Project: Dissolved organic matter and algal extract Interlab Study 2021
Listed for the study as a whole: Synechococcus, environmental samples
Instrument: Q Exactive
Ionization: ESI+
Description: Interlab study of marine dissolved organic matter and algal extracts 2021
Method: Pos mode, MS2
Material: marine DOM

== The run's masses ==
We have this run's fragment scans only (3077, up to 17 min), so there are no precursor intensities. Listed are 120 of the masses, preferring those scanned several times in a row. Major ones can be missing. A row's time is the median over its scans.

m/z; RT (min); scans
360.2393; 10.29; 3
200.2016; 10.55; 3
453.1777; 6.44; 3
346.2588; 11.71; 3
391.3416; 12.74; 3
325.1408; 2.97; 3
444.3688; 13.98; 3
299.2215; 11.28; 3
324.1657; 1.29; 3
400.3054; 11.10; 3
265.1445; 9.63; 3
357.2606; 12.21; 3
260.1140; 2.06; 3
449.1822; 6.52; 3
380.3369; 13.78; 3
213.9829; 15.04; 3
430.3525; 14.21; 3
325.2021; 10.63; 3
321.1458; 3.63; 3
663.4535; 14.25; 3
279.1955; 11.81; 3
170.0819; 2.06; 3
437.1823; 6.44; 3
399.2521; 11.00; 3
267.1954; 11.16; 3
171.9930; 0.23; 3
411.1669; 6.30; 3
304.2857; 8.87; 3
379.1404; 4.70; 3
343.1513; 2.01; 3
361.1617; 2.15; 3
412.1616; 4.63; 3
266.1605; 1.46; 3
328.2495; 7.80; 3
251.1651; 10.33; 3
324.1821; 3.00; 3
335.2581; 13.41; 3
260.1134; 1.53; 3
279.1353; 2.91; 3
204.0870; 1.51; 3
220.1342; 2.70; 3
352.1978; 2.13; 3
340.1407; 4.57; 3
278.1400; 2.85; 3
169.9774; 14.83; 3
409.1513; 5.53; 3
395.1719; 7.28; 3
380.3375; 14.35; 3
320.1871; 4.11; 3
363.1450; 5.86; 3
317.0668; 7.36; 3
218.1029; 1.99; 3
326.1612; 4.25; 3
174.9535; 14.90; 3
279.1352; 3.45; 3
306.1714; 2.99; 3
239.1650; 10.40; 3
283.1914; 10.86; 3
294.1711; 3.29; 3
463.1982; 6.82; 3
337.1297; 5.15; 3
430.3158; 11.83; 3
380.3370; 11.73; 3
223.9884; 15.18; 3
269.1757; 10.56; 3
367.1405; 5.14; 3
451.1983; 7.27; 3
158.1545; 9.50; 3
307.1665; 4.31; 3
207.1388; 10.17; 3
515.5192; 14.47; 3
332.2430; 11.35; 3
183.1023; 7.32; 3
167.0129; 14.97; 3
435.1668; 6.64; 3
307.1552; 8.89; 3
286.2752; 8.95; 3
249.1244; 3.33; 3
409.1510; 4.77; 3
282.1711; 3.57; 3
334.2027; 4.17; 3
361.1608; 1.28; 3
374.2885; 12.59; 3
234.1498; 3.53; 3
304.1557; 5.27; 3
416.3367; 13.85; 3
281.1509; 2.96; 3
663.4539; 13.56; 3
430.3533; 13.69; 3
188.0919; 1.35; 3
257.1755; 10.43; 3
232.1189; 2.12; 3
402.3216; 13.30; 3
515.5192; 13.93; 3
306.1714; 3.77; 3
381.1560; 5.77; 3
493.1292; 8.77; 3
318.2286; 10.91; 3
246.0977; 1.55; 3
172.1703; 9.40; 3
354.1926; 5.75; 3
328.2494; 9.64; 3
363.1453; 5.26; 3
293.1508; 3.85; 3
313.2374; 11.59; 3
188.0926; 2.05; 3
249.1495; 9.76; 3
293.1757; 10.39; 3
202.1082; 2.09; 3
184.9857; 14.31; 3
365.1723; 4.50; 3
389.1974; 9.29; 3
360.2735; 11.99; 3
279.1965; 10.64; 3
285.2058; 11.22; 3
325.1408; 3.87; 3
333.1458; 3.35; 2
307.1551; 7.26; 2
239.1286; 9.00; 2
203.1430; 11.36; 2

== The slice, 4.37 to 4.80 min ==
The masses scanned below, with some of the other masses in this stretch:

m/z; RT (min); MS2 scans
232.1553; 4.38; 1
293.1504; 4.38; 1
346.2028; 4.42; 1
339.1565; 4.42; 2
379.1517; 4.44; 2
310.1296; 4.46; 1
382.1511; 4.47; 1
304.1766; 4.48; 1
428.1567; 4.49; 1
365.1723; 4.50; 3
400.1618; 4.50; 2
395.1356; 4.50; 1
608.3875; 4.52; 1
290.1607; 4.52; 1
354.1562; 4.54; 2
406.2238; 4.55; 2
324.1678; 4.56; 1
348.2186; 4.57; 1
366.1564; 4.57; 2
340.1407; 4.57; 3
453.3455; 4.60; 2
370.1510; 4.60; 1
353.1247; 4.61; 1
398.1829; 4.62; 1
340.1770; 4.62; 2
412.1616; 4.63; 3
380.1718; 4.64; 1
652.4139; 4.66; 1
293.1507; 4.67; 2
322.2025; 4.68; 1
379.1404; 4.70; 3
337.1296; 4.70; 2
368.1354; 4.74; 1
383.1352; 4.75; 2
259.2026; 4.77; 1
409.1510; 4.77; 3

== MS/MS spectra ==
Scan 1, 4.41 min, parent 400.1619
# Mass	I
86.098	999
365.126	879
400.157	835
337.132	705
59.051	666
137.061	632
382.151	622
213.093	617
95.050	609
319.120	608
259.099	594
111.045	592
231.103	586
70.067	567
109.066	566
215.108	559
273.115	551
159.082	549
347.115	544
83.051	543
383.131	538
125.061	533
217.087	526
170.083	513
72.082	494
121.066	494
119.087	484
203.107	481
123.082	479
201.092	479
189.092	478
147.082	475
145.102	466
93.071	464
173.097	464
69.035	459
Best ion formula, uncertain: C18H26NO9+.
Fragment ions:
  59.051: C3H7O+
  69.035: C4H5O+
  83.051: C5H7O+
  93.071: C7H9+
  95.050: C6H7O+
  109.066: C7H9O+
  111.045: C6H7O2+
  119.087: C9H11+
  121.066: C8H9O+
  125.061: C7H9O2+
  137.061: C8H9O2+
  147.082: C10H11O+
  159.082: C11H11O+
  170.083: C8H12NO3+
  173.097: C12H13O+
  189.092: C12H13O2+
  201.092: C13H13O2+ (C5H13NO7 lost)
  203.107: C13H15O2+ (C5H11NO7 lost)
  213.093: C14H13O2+
  215.108: C14H15O2+ (C4H11NO7 lost)
  217.087: C13H13O3+ (C5H13NO6 lost)
  231.103: C14H15O3+ (C4H11NO6 lost)
  259.099: C15H15O4+
  273.115: C16H17O4+
  319.120: C17H19O6+
  337.132: C17H21O7+ (CH5NO2 lost)
  347.115: C18H19O7+ (2 H2O + NH3 lost)
  365.126: C18H21O8+ (H2O + NH3 lost)
  382.151: C18H24NO8+ (H2O lost)

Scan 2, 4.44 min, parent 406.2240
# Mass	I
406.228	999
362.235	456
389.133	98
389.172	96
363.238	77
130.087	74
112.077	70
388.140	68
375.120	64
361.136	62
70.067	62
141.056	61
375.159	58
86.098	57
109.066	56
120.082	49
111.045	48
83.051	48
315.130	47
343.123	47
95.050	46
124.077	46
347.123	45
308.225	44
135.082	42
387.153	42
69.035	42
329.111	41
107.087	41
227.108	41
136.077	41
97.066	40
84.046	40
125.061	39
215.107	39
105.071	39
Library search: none. Ranked ion formulas (unconfirmed): C22H32NO6+ 0.41. Neutral losses: CO2 to 362.235. Low-mass fragments fit 141.056 C7H9O3+, 130.087 C6H12NO2+, 125.061 C7H9O2+, 124.077 C7H10NO+, 120.082 C8H10N+, 112.077 C6H10NO+, 111.045 C6H7O2+, 109.066 C7H9O+, 107.087 C8H11+, 105.071 C8H9+, 97.066 C6H9O+, 95.050 C6H7O+, 86.098 C5H12N+, 84.046 C4H6NO+, 83.051 C5H7O+, 70.067 C4H8N+, 69.035 C4H5O+.

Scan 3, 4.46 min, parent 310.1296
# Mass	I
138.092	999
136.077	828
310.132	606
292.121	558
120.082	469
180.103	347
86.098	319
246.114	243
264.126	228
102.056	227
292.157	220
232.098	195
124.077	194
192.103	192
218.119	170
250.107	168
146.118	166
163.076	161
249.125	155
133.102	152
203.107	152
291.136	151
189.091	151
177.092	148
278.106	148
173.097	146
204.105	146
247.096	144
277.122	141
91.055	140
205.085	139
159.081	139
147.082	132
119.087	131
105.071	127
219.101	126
C15H20NO6+; most likely C15H19NO6 as [M+H]+. No structure assigned.
Fragment ions:
  86.098: C5H12N+
  91.055: C7H7+
  102.056: C4H8NO2+
  105.071: C8H9+
  119.087: C9H11+ (C6H9NO6 lost)
  120.082: C8H10N+ (C7H10O6 lost)
  124.077: C7H10NO+ (C8H10O5 lost)
  136.077: C8H10NO+ (C7H10O5 lost)
  138.092: C8H12NO+ (C7H8O5 lost)
  146.118: C7H16NO2+ (C8H4O4 lost)
  147.082: C10H11O+ (C5H9NO5 lost)
  159.081: C11H11O+ (C4H9NO5 lost)
  163.076: C10H11O2+ (C5H9NO4 lost)
  173.097: C12H13O+ (C3H7NO5 lost)
  177.092: C11H13O2+ (C4H7NO4 lost)
  180.103: C10H14NO2+ (C5H6O4 lost)
  192.103: C11H14NO2+ (C4H6O4 lost)
  203.107: C13H15O2+ (C2H5NO4 lost)
  218.119: C13H16NO2+ (C2H4O4 lost)
  232.098: C13H14NO3+ (C2H6O3 lost)
  246.114: C14H16NO3+ (CH2O2 + H2O lost)
  264.126: C14H18NO4+ (CH2O2 lost)
  278.106: C14H16NO5+ (CH4O lost)
  292.121: C15H18NO5+ (H2O lost)
  310.132: precursor

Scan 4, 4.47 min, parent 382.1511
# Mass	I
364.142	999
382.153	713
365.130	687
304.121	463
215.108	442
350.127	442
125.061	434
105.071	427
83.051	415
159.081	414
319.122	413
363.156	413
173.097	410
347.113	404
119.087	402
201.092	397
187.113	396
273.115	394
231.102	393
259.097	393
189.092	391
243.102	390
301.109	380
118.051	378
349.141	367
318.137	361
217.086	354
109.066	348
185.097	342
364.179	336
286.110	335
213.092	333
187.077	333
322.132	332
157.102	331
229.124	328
Composition C18H24NO8+; not identified further.
Fragment ions:
  83.051: C5H7O+
  105.071: C8H9+
  109.066: C7H9O+
  119.087: C9H11+
  125.061: C7H9O2+
  157.102: C12H13+
  159.081: C11H11O+
  173.097: C12H13O+
  185.097: C13H13O+ (C5H11NO7 lost)
  187.077: C12H11O2+ (C6H13NO6 lost)
  187.113: C13H15O+ (C5H9NO7 lost)
  189.092: C12H13O2+ (C6H11NO6 lost)
  201.092: C13H13O2+ (C5H11NO6 lost)
  213.092: C14H13O2+ (C4H11NO6 lost)
  215.108: C14H15O2+ (C4H9NO6 lost)
  229.124: C15H17O2+ (C3H7NO6 lost)
  273.115: C16H17O4+ (C2H7NO4 lost)
  286.110: C16H16NO4+
  301.109: C17H17O5+
  304.121: C16H18NO5+ (C2H6O3 lost)
  318.137: C17H20NO5+ (CH2O2 + H2O lost)
  322.132: C16H20NO6+ (C2H4O2 lost)
  350.127: C17H20NO7+ (CH4O lost)
  364.142: C18H22NO7+ (H2O lost)
  382.153: precursor

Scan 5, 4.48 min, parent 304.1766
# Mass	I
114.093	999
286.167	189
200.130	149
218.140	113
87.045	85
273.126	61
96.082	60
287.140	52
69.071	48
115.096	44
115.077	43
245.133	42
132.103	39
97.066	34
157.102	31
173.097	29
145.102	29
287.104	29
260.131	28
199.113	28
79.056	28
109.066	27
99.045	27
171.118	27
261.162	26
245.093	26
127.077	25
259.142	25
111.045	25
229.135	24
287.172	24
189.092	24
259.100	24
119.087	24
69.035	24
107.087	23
C14H26NO6+; most likely C14H25NO6 as [M+H]+. No structure assigned.
Fragment ions:
  69.071: C5H9+
  87.045: C4H7O2+
  96.082: C6H10N+
  114.093: C6H12NO+ (C8H14O5 lost)
  115.077: C6H11O2+ (C8H15NO4 lost)
  200.130: C10H18NO3+ (C4H8O3 lost)
  218.140: C10H20NO4+ (C4H6O2 lost)
  286.167: C14H24NO5+ (H2O lost)

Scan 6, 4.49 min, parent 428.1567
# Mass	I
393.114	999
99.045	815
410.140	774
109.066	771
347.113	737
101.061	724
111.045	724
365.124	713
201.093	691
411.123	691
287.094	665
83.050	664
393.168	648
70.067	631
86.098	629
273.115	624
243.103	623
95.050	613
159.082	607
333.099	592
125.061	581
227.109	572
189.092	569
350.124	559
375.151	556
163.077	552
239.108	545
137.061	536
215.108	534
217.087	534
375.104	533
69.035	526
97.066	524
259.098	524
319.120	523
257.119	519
Composition C19H26NO10+; not identified further. A better scan would help confirm this.
Fragment ions:
  69.035: C4H5O+
  83.050: C5H7O+
  95.050: C6H7O+
  97.066: C6H9O+
  99.045: C5H7O2+
  101.061: C5H9O2+
  109.066: C7H9O+
  111.045: C6H7O2+
  125.061: C7H9O2+
  137.061: C8H9O2+
  159.082: C11H11O+
  163.077: C10H11O2+
  189.092: C12H13O2+
  201.093: C13H13O2+
  215.108: C14H15O2+
  217.087: C13H13O3+
  227.109: C15H15O2+
  239.108: C16H15O2+
  243.103: C15H15O3+ (C4H11NO7 lost)
  257.119: C16H17O3+ (C3H9NO7 lost)
  259.098: C15H15O4+ (C4H11NO6 lost)
  273.115: C16H17O4+ (C3H9NO6 lost)
  287.094: C16H15O5+
  319.120: C17H19O6+ (C2H7NO4 lost)
  333.099: C17H17O7+

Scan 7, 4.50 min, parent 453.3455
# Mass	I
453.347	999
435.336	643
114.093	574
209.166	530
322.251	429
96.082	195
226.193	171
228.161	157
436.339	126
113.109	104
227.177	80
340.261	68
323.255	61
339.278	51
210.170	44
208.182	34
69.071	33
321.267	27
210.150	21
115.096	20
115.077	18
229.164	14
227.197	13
Composition C24H45N4O4+; not identified further. Likely class: Lactams.
Fragment ions:
  69.071: C5H9+
  96.082: C6H10N+
  113.109: C6H13N2+
  114.093: C6H12NO+
  208.182: C12H22N3+
  209.166: C12H21N2O+
  226.193: C12H24N3O+
  227.177: C12H23N2O2+
  228.161: C12H22NO3+
  321.267: C18H33N4O+ (C6H12O3 lost)
  322.251: C18H32N3O2+ (C6H13NO2 lost)
  339.278: C18H35N4O2+ (C6H10O2 lost)
  340.261: C18H34N3O3+ (C6H11NO lost)
  435.336: C24H43N4O3+ (H2O lost)
  453.347: precursor

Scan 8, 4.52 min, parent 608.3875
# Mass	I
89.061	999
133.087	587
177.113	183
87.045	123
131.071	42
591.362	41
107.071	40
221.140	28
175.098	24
[M+NH4]+ of C26H54O14. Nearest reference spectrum HO-PEG13-OH, OCCOCCOCCOCCOCCOCCOCCOCCOCCOCCOCCOCCOCCO; the fit is partial, so an isomer is as likely.
Fragment ions:
  87.045: C4H7O2+
  89.061: C4H9O2+
  177.113: C8H17O4+
  221.140: C10H21O5+

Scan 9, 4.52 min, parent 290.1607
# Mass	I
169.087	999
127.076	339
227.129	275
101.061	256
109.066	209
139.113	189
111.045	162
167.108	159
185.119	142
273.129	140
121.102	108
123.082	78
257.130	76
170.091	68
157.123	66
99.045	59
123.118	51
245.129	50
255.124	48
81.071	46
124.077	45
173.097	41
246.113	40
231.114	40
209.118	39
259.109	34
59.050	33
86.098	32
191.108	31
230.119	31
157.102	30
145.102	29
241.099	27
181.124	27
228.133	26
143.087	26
C13H24NO6+; most likely C13H20O6 as [M+NH4]+. No structure assigned.
Structure candidates for C13H20O6 [M+NH4]+, most likely first:
  6,8-dioxotridecanedioic acid, O=C(O)CCCCC(=O)CC(=O)CCCCC(=O)O, p=0.05
  CCC1CC(=O)OC(C)CC(=O)OC(C)CC(=O)O1, p=0.03
  CC(C)(CC(=O)CC(=O)CC(C)(C)C(=O)O)C(=O)O (in silico), p=0.03
  other, p=0.89
Fragment ions:
  81.071: C6H9+
  99.045: C5H7O2+ (C8H17NO4 lost)
  101.061: C5H9O2+ (C8H15NO4 lost)
  109.066: C7H9O+ (C6H15NO5 lost)
  111.045: C6H7O2+ (C7H17NO4 lost)
  123.118: C9H15+ (C4H9NO6 lost)
  127.076: C7H11O2+ (C6H13NO4 lost)
  139.113: C9H15O+ (C4H9NO5 lost)
  157.123: C9H17O2+ (C4H7NO4 lost)
  167.108: C10H15O2+ (C3H9NO4 lost)
  169.087: C9H13O3+ (C4H11NO3 lost)
  173.097: C12H13O+
  185.119: C10H17O3+ (C3H7NO3 lost)
  227.129: C12H19O4+ (CH5NO2 lost)
  255.124: C13H19O5+ (H2O + NH3 lost)

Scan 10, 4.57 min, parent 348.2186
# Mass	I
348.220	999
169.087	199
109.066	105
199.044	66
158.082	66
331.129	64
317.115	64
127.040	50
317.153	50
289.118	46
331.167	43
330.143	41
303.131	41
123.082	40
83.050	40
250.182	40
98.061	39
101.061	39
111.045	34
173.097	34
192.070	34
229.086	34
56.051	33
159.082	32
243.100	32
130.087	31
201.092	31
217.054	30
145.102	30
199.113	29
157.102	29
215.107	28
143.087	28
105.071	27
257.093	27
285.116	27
Best ion formula, uncertain: C20H30NO4+.
Fragment ions:
  56.051: C3H6N+
  83.050: C5H7O+
  98.061: C5H8NO+
  101.061: C5H9O2+
  105.071: C8H9+
  109.066: C7H9O+
  111.045: C6H7O2+
  127.040: C6H7O3+
  130.087: C6H12NO2+
  143.087: C11H11+
  157.102: C12H13+ (C8H17NO4 lost)
  158.082: C7H12NO3+ (C13H18O lost)
  159.082: C11H11O+ (C9H19NO3 lost)
  169.087: C9H13O3+ (C11H17NO lost)
  173.097: C12H13O+ (C8H17NO3 lost)
  199.113: C14H15O+ (C6H15NO3 lost)
  201.092: C13H13O2+ (C7H17NO2 lost)
  215.107: C14H15O2+ (C6H15NO2 lost)
  250.182: C15H24NO2+ (C5H6O2 lost)
  348.220: precursor

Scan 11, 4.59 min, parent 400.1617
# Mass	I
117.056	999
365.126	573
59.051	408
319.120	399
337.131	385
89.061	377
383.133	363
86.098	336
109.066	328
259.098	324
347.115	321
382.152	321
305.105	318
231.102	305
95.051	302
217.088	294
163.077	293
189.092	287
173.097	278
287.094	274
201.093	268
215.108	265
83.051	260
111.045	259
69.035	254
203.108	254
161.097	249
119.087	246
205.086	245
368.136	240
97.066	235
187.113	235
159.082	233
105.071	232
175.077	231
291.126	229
Composition C18H26NO9+; not identified further.
Fragment ions:
  59.051: C3H7O+
  69.035: C4H5O+
  83.051: C5H7O+
  89.061: C4H9O2+
  95.051: C6H7O+
  97.066: C6H9O+
  105.071: C8H9+
  109.066: C7H9O+
  111.045: C6H7O2+
  117.056: C5H9O3+
  119.087: C9H11+
  159.082: C11H11O+
  161.097: C11H13O+
  163.077: C10H11O2+
  173.097: C12H13O+
  175.077: C11H11O2+
  187.113: C13H15O+
  189.092: C12H13O2+
  201.093: C13H13O2+ (C5H13NO7 lost)
  203.108: C13H15O2+ (C5H11NO7 lost)
  215.108: C14H15O2+ (C4H11NO7 lost)
  217.088: C13H13O3+ (C5H13NO6 lost)
  259.098: C15H15O4+
  287.094: C16H15O5+
  291.126: C16H19O5+ (C2H7NO4 lost)
  305.105: C16H17O6+
  319.120: C17H19O6+
  337.131: C17H21O7+ (CH5NO2 lost)
  347.115: C18H19O7+ (2 H2O + NH3 lost)
  365.126: C18H21O8+ (H2O + NH3 lost)
  368.136: C17H22NO8+ (CH4O lost)
  382.152: C18H24NO8+ (H2O lost)

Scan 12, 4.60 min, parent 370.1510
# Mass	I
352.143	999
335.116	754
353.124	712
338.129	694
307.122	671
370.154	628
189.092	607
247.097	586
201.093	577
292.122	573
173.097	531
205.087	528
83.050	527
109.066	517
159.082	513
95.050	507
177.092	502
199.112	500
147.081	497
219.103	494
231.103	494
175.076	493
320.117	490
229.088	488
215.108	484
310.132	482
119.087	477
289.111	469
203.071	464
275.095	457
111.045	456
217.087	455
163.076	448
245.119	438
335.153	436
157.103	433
Best ion formula, uncertain: C17H24NO8+.
Fragment ions:
  83.050: C5H7O+
  95.050: C6H7O+
  109.066: C7H9O+
  111.045: C6H7O2+
  119.087: C9H11+
  147.081: C10H11O+
  157.103: C12H13+
  159.082: C11H11O+
  163.076: C10H11O2+
  173.097: C12H13O+ (C5H11NO7 lost)
  175.076: C11H11O2+ (C6H13NO6 lost)
  177.092: C11H13O2+ (C6H11NO6 lost)
  189.092: C12H13O2+ (C5H11NO6 lost)
  201.093: C13H13O2+ (C4H11NO6 lost)
  203.071: C12H11O3+ (C5H13NO5 lost)
  205.087: C12H13O3+ (C5H11NO5 lost)
  215.108: C14H15O2+ (C3H9NO6 lost)
  217.087: C13H13O3+ (C4H11NO5 lost)
  219.103: C13H15O3+ (C4H9NO5 lost)
  229.088: C14H13O3+
  231.103: C14H15O3+ (C3H9NO5 lost)
  245.119: C15H17O3+ (C2H7NO5 lost)
  289.111: C16H17O5+
  292.122: C15H18NO5+ (C2H6O3 lost)
  307.122: C16H19O6+ (CH5NO2 lost)
  310.132: C15H20NO6+ (C2H4O2 lost)
  320.117: C16H18NO6+
  335.116: C17H19O7+ (H2O + NH3 lost)
  352.143: C17H22NO7+ (H2O lost)
  370.154: precursor

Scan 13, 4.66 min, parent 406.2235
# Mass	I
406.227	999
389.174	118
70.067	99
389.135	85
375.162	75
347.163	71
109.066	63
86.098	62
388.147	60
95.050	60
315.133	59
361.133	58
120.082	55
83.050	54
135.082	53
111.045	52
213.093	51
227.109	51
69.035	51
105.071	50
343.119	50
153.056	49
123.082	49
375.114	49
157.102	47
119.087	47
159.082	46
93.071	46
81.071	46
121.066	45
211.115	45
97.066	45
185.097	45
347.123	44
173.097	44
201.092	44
Best ion formula, uncertain: C22H32NO6+.
Fragment ions:
  69.035: C4H5O+
  81.071: C6H9+
  83.050: C5H7O+
  93.071: C7H9+
  95.050: C6H7O+
  97.066: C6H9O+
  105.071: C8H9+
  109.066: C7H9O+
  111.045: C6H7O2+
  119.087: C9H11+
  121.066: C8H9O+
  153.056: C8H9O3+
  157.102: C12H13+
  159.082: C11H11O+
  173.097: C12H13O+
  185.097: C13H13O+
  201.092: C13H13O2+
  211.115: C15H15O+ (C7H17NO5 lost)
  213.093: C14H13O2+ (C8H19NO4 lost)
  227.109: C15H15O2+ (C7H17NO4 lost)
  406.227: precursor

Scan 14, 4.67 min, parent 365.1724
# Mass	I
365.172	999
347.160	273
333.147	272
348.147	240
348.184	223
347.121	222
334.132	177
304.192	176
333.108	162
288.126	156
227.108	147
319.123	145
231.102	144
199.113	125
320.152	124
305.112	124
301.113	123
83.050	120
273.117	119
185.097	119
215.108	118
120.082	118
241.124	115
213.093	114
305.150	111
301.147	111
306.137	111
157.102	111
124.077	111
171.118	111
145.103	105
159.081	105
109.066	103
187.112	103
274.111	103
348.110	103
Best ion formula, uncertain: C18H25N2O6+. A better scan would help confirm this.
Fragment ions:
  83.050: C5H7O+
  109.066: C7H9O+
  120.082: C8H10N+
  124.077: C7H10NO+
  157.102: C12H13+
  159.081: C11H11O+
  171.118: C13H15+ (C5H10N2O6 lost)
  185.097: C13H13O+ (C5H12N2O5 lost)
  199.113: C14H15O+ (C4H10N2O5 lost)
  213.093: C14H13O2+ (C4H12N2O4 lost)
  215.108: C14H15O2+ (C4H10N2O4 lost)
  227.108: C15H15O2+ (C3H10N2O4 lost)
  231.102: C14H15O3+ (C4H10N2O3 lost)
  241.124: C16H17O2+ (C2H8N2O4 lost)
  274.111: C15H16NO4+ (C3H9NO2 lost)
  288.126: C16H18NO4+ (C2H7NO2 lost)
  306.137: C16H20NO5+ (C2H5NO lost)
  320.152: C17H22NO5+ (CH3NO lost)
  333.147: C17H21N2O5+ (CH4O lost)
  334.132: C17H20NO6+ (CH5N lost)
  348.147: C18H22NO6+ (NH3 lost)
  365.172: precursor

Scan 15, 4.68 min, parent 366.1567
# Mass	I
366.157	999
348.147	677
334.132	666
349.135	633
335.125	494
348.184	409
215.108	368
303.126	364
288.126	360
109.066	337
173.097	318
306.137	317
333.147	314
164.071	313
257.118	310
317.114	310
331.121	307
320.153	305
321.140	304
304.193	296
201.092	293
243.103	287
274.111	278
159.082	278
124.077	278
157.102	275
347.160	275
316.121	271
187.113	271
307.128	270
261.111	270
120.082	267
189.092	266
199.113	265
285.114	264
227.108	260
C18H24NO7+; most likely C18H23NO7 as [M+H]+. No structure assigned.
Fragment ions:
  109.066: C7H9O+
  120.082: C8H10N+
  124.077: C7H10NO+
  157.102: C12H13+
  159.082: C11H11O+
  164.071: C9H10NO2+
  173.097: C12H13O+ (C6H11NO6 lost)
  187.113: C13H15O+ (C5H9NO6 lost)
  189.092: C12H13O2+ (C6H11NO5 lost)
  199.113: C14H15O+ (C4H9NO6 lost)
  201.092: C13H13O2+ (C5H11NO5 lost)
  215.108: C14H15O2+ (C4H9NO5 lost)
  227.108: C15H15O2+ (C3H9NO5 lost)
  243.103: C15H15O3+ (C3H9NO4 lost)
  257.118: C16H17O3+ (C2H7NO4 lost)
  274.111: C15H16NO4+ (C3H8O3 lost)
  285.114: C17H17O4+
  288.126: C16H18NO4+ (C2H6O3 lost)
  303.126: C17H19O5+ (CH5NO2 lost)
  306.137: C16H20NO5+ (C2H4O2 lost)
  316.121: C17H18NO5+
  320.153: C17H22NO5+ (CH2O2 lost)
  331.121: C18H19O6+ (H2O + NH3 lost)
  334.132: C17H20NO6+ (CH4O lost)
  348.147: C18H22NO6+ (H2O lost)
  366.157: precursor

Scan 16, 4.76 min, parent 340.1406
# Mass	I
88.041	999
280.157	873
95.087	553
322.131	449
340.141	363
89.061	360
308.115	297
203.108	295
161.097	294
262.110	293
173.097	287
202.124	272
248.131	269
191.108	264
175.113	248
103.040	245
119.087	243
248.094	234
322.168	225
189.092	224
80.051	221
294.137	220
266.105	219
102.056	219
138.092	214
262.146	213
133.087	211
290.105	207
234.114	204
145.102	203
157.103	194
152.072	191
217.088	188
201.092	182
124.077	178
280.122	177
C16H22NO7+; most likely C16H21NO7 as [M+H]+. No structure assigned.
Fragment ions:
  80.051: C5H6N+
  88.041: C3H6NO2+
  89.061: C4H9O2+
  95.087: C7H11+
  102.056: C4H8NO2+
  103.040: C4H7O3+
  119.087: C9H11+
  124.077: C7H10NO+
  138.092: C8H12NO+
  152.072: C8H10NO2+ (C8H12O5 lost)
  157.103: C12H13+ (C4H9NO7 lost)
  161.097: C11H13O+ (C5H9NO6 lost)
  173.097: C12H13O+ (C4H9NO6 lost)
  175.113: C12H15O+ (C4H7NO6 lost)
  189.092: C12H13O2+ (C4H9NO5 lost)
  191.108: C12H15O2+ (C4H7NO5 lost)
  201.092: C13H13O2+ (C3H9NO5 lost)
  202.124: C13H16NO+ (C3H6O6 lost)
  203.108: C13H15O2+ (C3H7NO5 lost)
  217.088: C13H13O3+ (C3H9NO4 lost)
  234.114: C13H16NO3+ (C3H6O4 lost)
  248.094: C13H14NO4+ (C3H8O3 lost)
  248.131: C14H18NO3+ (C2H4O4 lost)
  262.110: C14H16NO4+ (C2H6O3 lost)
  262.146: C15H20NO3+ (CH2O4 lost)
  266.105: C13H16NO5+ (C3H6O2 lost)
  280.122: C14H18NO5+ (C2H4O2 lost)
  290.105: C15H16NO5+
  294.137: C15H20NO5+ (CH2O2 lost)
  308.115: C15H18NO6+ (CH4O lost)
  322.131: C16H20NO6+ (H2O lost)
  340.141: precursor

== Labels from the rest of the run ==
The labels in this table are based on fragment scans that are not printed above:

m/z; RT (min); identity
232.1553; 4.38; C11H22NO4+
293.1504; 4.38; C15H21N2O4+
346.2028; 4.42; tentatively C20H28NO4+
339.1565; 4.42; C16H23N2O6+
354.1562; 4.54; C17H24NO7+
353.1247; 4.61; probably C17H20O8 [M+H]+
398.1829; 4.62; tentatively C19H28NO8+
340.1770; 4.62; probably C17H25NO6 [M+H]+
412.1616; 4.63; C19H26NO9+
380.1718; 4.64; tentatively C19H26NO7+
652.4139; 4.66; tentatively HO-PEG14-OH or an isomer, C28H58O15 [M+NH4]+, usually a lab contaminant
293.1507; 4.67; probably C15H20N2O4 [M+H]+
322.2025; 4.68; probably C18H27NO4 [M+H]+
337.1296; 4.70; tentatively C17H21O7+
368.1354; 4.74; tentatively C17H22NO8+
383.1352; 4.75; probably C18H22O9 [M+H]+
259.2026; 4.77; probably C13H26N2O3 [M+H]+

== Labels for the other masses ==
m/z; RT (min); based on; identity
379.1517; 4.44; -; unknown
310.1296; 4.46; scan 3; probably C15H19NO6 [M+H]+
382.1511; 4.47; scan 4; C18H24NO8+
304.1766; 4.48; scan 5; probably C14H25NO6 [M+H]+
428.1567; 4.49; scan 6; probably C19H26NO10+
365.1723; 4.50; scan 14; tentatively C18H25N2O6+
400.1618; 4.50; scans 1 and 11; tentatively C18H26NO9+
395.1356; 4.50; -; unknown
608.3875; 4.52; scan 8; tentatively HO-PEG13-OH or an isomer, C26H54O14 [M+NH4]+, usually a lab contaminant
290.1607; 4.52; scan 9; probably C13H20O6 [M+NH4]+
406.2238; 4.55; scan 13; tentatively C22H32NO6+
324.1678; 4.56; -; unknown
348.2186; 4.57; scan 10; tentatively C20H30NO4+
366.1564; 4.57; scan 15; probably C18H23NO7 [M+H]+
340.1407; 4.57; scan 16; probably C16H21NO7 [M+H]+
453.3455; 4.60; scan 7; C24H45N4O4+
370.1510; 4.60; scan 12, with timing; probably [M+NH4]+ of the molecule that gives 353.1247 (C17H20O8)
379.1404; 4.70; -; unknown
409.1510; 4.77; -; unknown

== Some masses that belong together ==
- At 4.61 min, 2 masses probably come from one molecule, C17H20O8: 353.1247 [M+H]+ and 370.1510 [M+NH4]+.